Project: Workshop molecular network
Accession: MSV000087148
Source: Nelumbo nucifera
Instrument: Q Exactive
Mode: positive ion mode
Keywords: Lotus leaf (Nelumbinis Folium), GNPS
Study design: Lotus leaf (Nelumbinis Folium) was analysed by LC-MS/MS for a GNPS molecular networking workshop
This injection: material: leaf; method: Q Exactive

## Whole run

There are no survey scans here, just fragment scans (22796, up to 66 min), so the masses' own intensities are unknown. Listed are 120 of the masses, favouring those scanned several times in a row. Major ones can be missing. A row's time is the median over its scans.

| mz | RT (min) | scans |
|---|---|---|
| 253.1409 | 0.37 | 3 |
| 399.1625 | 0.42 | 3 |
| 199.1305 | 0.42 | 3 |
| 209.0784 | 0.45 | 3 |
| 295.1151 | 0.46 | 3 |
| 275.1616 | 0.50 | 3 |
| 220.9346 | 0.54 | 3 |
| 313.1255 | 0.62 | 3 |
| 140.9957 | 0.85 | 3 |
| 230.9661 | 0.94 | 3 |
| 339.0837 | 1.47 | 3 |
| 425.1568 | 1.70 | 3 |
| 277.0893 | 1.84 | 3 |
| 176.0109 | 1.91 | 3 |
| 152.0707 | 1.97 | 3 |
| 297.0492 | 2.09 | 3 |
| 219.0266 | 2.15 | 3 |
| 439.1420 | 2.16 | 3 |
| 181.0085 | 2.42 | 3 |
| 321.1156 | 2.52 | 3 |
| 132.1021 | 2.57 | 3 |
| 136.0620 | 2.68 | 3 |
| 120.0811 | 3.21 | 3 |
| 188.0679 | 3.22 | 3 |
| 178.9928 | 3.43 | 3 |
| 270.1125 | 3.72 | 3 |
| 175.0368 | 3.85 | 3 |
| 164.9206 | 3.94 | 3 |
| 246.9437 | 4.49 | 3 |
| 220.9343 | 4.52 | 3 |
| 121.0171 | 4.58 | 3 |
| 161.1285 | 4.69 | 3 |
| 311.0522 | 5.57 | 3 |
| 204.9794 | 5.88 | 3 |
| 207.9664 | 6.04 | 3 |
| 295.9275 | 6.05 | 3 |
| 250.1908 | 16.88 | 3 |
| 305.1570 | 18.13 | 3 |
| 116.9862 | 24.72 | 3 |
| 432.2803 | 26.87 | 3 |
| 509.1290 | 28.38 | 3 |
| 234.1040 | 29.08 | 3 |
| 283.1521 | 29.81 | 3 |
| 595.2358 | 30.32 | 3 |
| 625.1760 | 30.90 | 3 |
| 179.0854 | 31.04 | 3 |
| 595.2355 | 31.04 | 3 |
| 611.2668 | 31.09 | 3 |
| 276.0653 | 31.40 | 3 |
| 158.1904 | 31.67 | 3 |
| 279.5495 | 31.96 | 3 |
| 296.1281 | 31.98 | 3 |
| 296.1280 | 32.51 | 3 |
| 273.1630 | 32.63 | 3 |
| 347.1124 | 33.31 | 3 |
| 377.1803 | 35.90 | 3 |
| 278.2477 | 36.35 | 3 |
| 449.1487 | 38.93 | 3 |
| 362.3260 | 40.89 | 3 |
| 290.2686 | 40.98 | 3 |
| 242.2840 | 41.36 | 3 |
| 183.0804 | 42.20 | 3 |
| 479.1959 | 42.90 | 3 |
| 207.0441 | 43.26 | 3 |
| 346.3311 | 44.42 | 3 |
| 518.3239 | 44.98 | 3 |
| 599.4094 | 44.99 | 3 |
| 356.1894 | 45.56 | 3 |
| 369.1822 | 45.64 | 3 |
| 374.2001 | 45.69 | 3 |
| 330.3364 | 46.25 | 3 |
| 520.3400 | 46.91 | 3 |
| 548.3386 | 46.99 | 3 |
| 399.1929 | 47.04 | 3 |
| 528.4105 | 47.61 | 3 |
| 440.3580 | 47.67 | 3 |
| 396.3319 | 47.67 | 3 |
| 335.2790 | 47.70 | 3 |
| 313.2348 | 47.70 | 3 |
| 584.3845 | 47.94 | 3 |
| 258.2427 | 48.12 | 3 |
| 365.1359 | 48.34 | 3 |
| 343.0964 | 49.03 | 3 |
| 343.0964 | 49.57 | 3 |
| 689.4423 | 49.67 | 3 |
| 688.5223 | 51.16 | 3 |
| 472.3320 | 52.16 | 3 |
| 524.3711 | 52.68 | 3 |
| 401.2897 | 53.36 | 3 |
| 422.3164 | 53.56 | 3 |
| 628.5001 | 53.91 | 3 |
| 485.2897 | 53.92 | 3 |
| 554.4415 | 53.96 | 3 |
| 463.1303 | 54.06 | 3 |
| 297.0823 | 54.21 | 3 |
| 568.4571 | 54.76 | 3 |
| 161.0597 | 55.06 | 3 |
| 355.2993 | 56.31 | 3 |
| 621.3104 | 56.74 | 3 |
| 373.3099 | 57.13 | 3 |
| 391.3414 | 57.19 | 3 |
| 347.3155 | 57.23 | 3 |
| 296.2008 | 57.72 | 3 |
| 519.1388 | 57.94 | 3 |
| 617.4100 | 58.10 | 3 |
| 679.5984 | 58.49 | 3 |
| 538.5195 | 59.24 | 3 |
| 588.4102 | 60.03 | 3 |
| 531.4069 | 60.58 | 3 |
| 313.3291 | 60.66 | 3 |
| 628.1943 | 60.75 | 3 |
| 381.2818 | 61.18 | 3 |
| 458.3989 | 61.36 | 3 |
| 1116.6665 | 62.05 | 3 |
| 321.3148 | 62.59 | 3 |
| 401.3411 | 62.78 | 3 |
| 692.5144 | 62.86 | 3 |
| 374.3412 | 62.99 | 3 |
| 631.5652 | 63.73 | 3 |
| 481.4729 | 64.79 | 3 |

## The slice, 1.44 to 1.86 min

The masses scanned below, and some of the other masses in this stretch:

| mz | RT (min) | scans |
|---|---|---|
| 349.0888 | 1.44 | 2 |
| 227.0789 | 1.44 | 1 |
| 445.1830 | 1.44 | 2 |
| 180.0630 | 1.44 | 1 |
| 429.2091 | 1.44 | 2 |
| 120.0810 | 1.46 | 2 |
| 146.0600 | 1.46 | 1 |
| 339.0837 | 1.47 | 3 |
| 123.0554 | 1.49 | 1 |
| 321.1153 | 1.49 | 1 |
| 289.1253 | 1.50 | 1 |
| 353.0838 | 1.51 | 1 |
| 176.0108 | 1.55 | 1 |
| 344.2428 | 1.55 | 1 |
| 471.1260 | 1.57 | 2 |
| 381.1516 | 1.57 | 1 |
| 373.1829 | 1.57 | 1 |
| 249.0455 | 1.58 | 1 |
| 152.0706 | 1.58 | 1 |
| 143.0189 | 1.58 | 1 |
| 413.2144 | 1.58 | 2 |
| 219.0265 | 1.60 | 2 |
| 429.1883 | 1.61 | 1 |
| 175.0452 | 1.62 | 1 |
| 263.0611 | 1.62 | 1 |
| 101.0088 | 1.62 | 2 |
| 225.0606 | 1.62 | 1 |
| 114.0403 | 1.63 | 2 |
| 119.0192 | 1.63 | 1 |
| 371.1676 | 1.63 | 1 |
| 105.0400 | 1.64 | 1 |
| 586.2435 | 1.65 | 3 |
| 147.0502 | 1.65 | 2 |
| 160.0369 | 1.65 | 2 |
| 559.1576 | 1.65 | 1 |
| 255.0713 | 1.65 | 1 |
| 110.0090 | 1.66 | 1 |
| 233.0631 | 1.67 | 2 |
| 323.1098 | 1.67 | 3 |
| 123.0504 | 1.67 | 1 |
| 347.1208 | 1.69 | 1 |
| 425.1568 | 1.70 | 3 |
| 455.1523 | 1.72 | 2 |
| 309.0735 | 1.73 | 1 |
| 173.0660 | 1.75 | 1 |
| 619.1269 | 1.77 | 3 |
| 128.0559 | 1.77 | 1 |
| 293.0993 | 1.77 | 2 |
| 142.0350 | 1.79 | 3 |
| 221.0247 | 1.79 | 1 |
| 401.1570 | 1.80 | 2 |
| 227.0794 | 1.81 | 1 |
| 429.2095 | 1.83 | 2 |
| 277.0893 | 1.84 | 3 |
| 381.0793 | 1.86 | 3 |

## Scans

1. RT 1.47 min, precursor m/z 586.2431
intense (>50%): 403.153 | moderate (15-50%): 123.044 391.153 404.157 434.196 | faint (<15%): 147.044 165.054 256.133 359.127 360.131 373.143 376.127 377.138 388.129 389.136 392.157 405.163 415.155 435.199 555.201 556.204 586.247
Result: Ion C34H36NO8+, likely [M+H]+ of C34H35NO8; structure open.
Peak assignments:
  586.247 C34H36NO8+ precursor
  555.201 C33H31O8+ (CH5N lost)
  434.196 C26H28NO5+
  403.153 C25H23O5+
  391.153 C24H23O5+
  377.138 C23H21O5+
  373.143 C24H21O4+
  359.127 C23H19O4+
  256.133 C16H18NO2+
  165.054 C9H9O3+
  147.044 C9H7O2+
  123.044 C7H7O2+

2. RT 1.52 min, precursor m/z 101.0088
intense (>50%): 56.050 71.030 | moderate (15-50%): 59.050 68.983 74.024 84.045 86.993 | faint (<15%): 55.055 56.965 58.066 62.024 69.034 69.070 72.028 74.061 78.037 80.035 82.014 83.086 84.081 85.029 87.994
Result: Precursor loses CH4O to 68.983.

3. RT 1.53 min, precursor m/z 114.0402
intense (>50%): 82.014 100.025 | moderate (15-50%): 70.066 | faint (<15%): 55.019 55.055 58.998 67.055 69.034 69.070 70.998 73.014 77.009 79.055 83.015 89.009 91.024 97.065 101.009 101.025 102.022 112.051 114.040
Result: Probably not a sample metabolite as such: magnesium adduct ion, MgC3H8NO2+.

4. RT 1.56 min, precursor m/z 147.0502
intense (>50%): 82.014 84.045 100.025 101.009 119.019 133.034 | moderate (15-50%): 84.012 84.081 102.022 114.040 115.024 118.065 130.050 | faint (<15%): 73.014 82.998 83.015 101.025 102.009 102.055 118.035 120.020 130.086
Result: Precursor loses C2H4 to 119.019, CH4O to 115.024, C2H6O to 101.009.

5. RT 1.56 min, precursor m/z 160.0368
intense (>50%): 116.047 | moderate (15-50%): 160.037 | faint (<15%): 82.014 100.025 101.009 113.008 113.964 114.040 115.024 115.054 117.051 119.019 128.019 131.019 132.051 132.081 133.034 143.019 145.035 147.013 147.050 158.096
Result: Ion C7H7NNaO2+, likely [M+Na]+ of C7H7NO2; structure open. This scan alone may not settle the call.
Structure candidates for C7H7NO2 [M+Na]+, most likely first:
  2-Pyridylacetic acid, O=C(O)Cc1ccccn1: 0.11
  6-methylpyridine-2-carboxylic acid, Cc1cccc(C(=O)O)n1: 0.05
  other: 0.84
Peak assignments:
  160.037 C7H7NNaO2+ precursor
  116.047 C6H7NNa+ (CO2 lost)

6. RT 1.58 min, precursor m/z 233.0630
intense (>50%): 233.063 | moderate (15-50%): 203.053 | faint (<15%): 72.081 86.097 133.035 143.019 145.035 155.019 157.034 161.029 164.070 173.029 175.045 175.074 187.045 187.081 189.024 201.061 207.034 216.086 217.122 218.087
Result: Precursor loses CH2O to 203.053.

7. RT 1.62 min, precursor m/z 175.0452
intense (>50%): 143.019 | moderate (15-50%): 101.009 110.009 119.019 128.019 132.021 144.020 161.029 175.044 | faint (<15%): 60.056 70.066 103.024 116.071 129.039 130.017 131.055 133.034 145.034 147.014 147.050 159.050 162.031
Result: Precursor loses C2H4 to 147.014, CH2O to 145.034, CH4O to 143.019, C2H2O to 133.034.

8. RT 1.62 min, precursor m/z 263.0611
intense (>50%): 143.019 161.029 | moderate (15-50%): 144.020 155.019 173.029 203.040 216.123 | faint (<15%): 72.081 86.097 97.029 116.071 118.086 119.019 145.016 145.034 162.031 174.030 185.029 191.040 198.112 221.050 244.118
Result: Precursor loses C2H2O to 221.050, C2H4O2 to 203.040.

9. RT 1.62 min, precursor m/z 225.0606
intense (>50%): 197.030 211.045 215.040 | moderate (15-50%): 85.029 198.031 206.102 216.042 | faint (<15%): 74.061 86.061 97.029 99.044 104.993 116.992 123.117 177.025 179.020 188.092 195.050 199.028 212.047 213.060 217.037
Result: Precursor loses C2H4 to 197.030, C2H6O to 179.020. Small ions: 86.061 C4H8NO+, 85.029 C4H5O2+, 74.061 C3H8NO+.

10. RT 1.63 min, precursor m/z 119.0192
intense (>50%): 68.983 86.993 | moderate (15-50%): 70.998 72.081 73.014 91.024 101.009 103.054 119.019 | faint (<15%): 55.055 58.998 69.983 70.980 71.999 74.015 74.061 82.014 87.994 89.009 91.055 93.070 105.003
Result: Probably not a sample metabolite as such: magnesium adduct ion, MgC2H7O4+.

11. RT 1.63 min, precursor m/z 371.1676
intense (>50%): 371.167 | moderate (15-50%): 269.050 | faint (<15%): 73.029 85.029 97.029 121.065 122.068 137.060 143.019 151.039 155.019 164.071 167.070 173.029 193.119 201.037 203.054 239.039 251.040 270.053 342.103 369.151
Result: Best ion formula, uncertain: C16H28NaO8+.

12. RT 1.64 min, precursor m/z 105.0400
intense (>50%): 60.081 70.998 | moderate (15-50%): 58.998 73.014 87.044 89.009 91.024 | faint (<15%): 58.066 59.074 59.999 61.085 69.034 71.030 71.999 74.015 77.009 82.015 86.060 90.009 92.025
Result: Precursor loses CH4O to 73.014, C2H6O to 58.998.

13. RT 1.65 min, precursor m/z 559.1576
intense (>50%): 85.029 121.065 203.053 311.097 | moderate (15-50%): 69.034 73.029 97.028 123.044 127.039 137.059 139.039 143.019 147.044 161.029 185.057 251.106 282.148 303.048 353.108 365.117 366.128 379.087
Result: Small ions: 123.044 C7H7O2+, 121.065 C8H9O+, 97.028 C5H5O2+, 85.029 C4H5O2+, 73.029 C3H5O2+, 69.034 C4H5O+.

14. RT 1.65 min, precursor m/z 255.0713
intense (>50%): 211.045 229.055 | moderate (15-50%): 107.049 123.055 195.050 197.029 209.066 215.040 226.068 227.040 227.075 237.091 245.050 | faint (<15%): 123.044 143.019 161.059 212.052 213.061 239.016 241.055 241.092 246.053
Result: Precursor loses C2H4 to 227.040, C2H2O to 213.061, CH2O2 to 209.066, C2H4O2 to 195.050. Small ions: 123.055 C6H7N2O+.

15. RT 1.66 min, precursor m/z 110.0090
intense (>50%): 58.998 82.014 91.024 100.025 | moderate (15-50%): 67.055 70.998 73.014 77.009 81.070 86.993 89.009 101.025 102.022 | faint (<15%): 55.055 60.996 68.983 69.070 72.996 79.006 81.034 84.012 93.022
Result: Precursor loses CO to 82.014.

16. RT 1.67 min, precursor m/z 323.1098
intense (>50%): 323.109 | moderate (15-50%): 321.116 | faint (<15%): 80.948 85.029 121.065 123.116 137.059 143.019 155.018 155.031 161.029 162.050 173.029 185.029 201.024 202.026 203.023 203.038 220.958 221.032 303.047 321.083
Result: Best ion formula, uncertain: C14H20NaO7+.

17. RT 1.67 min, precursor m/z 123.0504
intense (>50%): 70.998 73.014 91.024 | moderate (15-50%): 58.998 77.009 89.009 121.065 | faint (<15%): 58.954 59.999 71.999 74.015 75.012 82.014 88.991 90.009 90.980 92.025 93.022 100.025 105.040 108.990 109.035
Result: Probably not a sample metabolite as such: magnesium adduct ion, MgC2H11O4+.

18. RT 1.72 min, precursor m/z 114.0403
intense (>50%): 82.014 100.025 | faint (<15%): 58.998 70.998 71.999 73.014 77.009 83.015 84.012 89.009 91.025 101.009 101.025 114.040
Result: Probably not a sample metabolite as such: magnesium adduct ion, MgC3H8NO2+.

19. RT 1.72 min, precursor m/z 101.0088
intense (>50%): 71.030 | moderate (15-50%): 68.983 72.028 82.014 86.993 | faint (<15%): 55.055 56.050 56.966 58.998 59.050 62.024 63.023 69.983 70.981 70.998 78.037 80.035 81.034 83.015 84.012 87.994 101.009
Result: Probably not a sample metabolite as such: magnesium adduct ion, MgC3H4NNa+.

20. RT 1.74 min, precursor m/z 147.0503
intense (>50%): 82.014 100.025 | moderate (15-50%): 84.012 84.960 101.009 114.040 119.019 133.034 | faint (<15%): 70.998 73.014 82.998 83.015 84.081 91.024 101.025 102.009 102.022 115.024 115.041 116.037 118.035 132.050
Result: Precursor loses C2H4 to 119.019, CH4O to 115.024, C2H6O to 101.009.

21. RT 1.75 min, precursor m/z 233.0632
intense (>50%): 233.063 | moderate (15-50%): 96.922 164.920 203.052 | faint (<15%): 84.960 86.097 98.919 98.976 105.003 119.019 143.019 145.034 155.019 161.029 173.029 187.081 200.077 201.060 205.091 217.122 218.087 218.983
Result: Best ion formula, uncertain: C7H14NaO7+. This spectrum alone may not be enough to confirm it.

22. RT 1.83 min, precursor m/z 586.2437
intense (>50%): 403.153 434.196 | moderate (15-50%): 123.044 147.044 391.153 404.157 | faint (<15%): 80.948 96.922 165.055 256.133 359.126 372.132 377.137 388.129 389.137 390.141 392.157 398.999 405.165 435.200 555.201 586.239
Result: Ion C34H36NO8+, likely [M+H]+ of C34H35NO8; structure open.
Peak assignments:
  586.239 C34H36NO8+ precursor
  555.201 C33H31O8+ (CH5N lost)
  434.196 C26H28NO5+
  405.165 C32H21+
  403.153 C25H23O5+
  391.153 C24H23O5+
  165.055 C9H9O3+
  147.044 C9H7O2+
  123.044 C7H7O2+

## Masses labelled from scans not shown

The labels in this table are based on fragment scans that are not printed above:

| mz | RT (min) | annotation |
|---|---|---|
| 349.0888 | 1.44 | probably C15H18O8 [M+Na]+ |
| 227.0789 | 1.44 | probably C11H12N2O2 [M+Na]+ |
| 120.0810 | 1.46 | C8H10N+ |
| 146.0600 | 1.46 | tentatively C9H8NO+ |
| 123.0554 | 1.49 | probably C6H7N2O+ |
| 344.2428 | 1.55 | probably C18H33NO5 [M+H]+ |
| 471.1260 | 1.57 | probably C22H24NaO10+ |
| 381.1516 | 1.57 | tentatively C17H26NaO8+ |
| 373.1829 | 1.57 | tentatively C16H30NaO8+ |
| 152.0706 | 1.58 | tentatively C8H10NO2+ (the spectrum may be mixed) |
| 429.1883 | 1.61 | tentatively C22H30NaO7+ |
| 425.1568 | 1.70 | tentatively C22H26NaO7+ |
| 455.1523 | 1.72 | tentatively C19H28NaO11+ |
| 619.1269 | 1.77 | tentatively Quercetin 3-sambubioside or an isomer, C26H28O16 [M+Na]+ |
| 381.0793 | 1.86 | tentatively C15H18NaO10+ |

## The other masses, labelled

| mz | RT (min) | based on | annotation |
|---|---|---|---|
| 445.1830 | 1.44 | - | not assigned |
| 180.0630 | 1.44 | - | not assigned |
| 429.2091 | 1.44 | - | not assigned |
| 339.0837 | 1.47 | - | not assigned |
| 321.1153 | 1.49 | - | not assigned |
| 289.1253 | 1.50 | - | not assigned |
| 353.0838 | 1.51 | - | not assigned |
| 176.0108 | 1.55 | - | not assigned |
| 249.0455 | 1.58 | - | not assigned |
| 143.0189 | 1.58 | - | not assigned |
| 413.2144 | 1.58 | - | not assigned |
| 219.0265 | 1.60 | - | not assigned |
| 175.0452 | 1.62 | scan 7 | not assigned |
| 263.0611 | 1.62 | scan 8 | not assigned |
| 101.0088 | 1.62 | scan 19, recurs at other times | probably a magnesium adduct ion (perhaps background, or a peak's tail) |
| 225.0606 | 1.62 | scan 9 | not assigned |
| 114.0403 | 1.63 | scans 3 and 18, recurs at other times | probably a magnesium adduct ion (perhaps background, or a peak's tail) |
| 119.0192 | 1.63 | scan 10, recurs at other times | probably a magnesium adduct ion (perhaps background, or a peak's tail) |
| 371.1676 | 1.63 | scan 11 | tentatively C16H28NaO8+ |
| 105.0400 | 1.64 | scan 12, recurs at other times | not assigned (perhaps background, or a peak's tail) |
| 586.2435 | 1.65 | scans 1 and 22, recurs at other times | probably C34H35NO8 [M+H]+ (perhaps background, or a peak's tail) |
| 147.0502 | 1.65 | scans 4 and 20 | not assigned |
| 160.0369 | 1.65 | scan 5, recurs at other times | probably C7H7NO2 [M+Na]+ (perhaps background, or a peak's tail) |
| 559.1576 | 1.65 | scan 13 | not assigned |
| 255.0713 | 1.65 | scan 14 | not assigned |
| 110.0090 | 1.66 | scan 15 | not assigned |
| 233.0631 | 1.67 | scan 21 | tentatively C7H14NaO7+ |
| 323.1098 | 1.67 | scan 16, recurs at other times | tentatively C14H20NaO7+ (perhaps background, or a peak's tail) |
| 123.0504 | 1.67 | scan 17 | probably a magnesium adduct ion |
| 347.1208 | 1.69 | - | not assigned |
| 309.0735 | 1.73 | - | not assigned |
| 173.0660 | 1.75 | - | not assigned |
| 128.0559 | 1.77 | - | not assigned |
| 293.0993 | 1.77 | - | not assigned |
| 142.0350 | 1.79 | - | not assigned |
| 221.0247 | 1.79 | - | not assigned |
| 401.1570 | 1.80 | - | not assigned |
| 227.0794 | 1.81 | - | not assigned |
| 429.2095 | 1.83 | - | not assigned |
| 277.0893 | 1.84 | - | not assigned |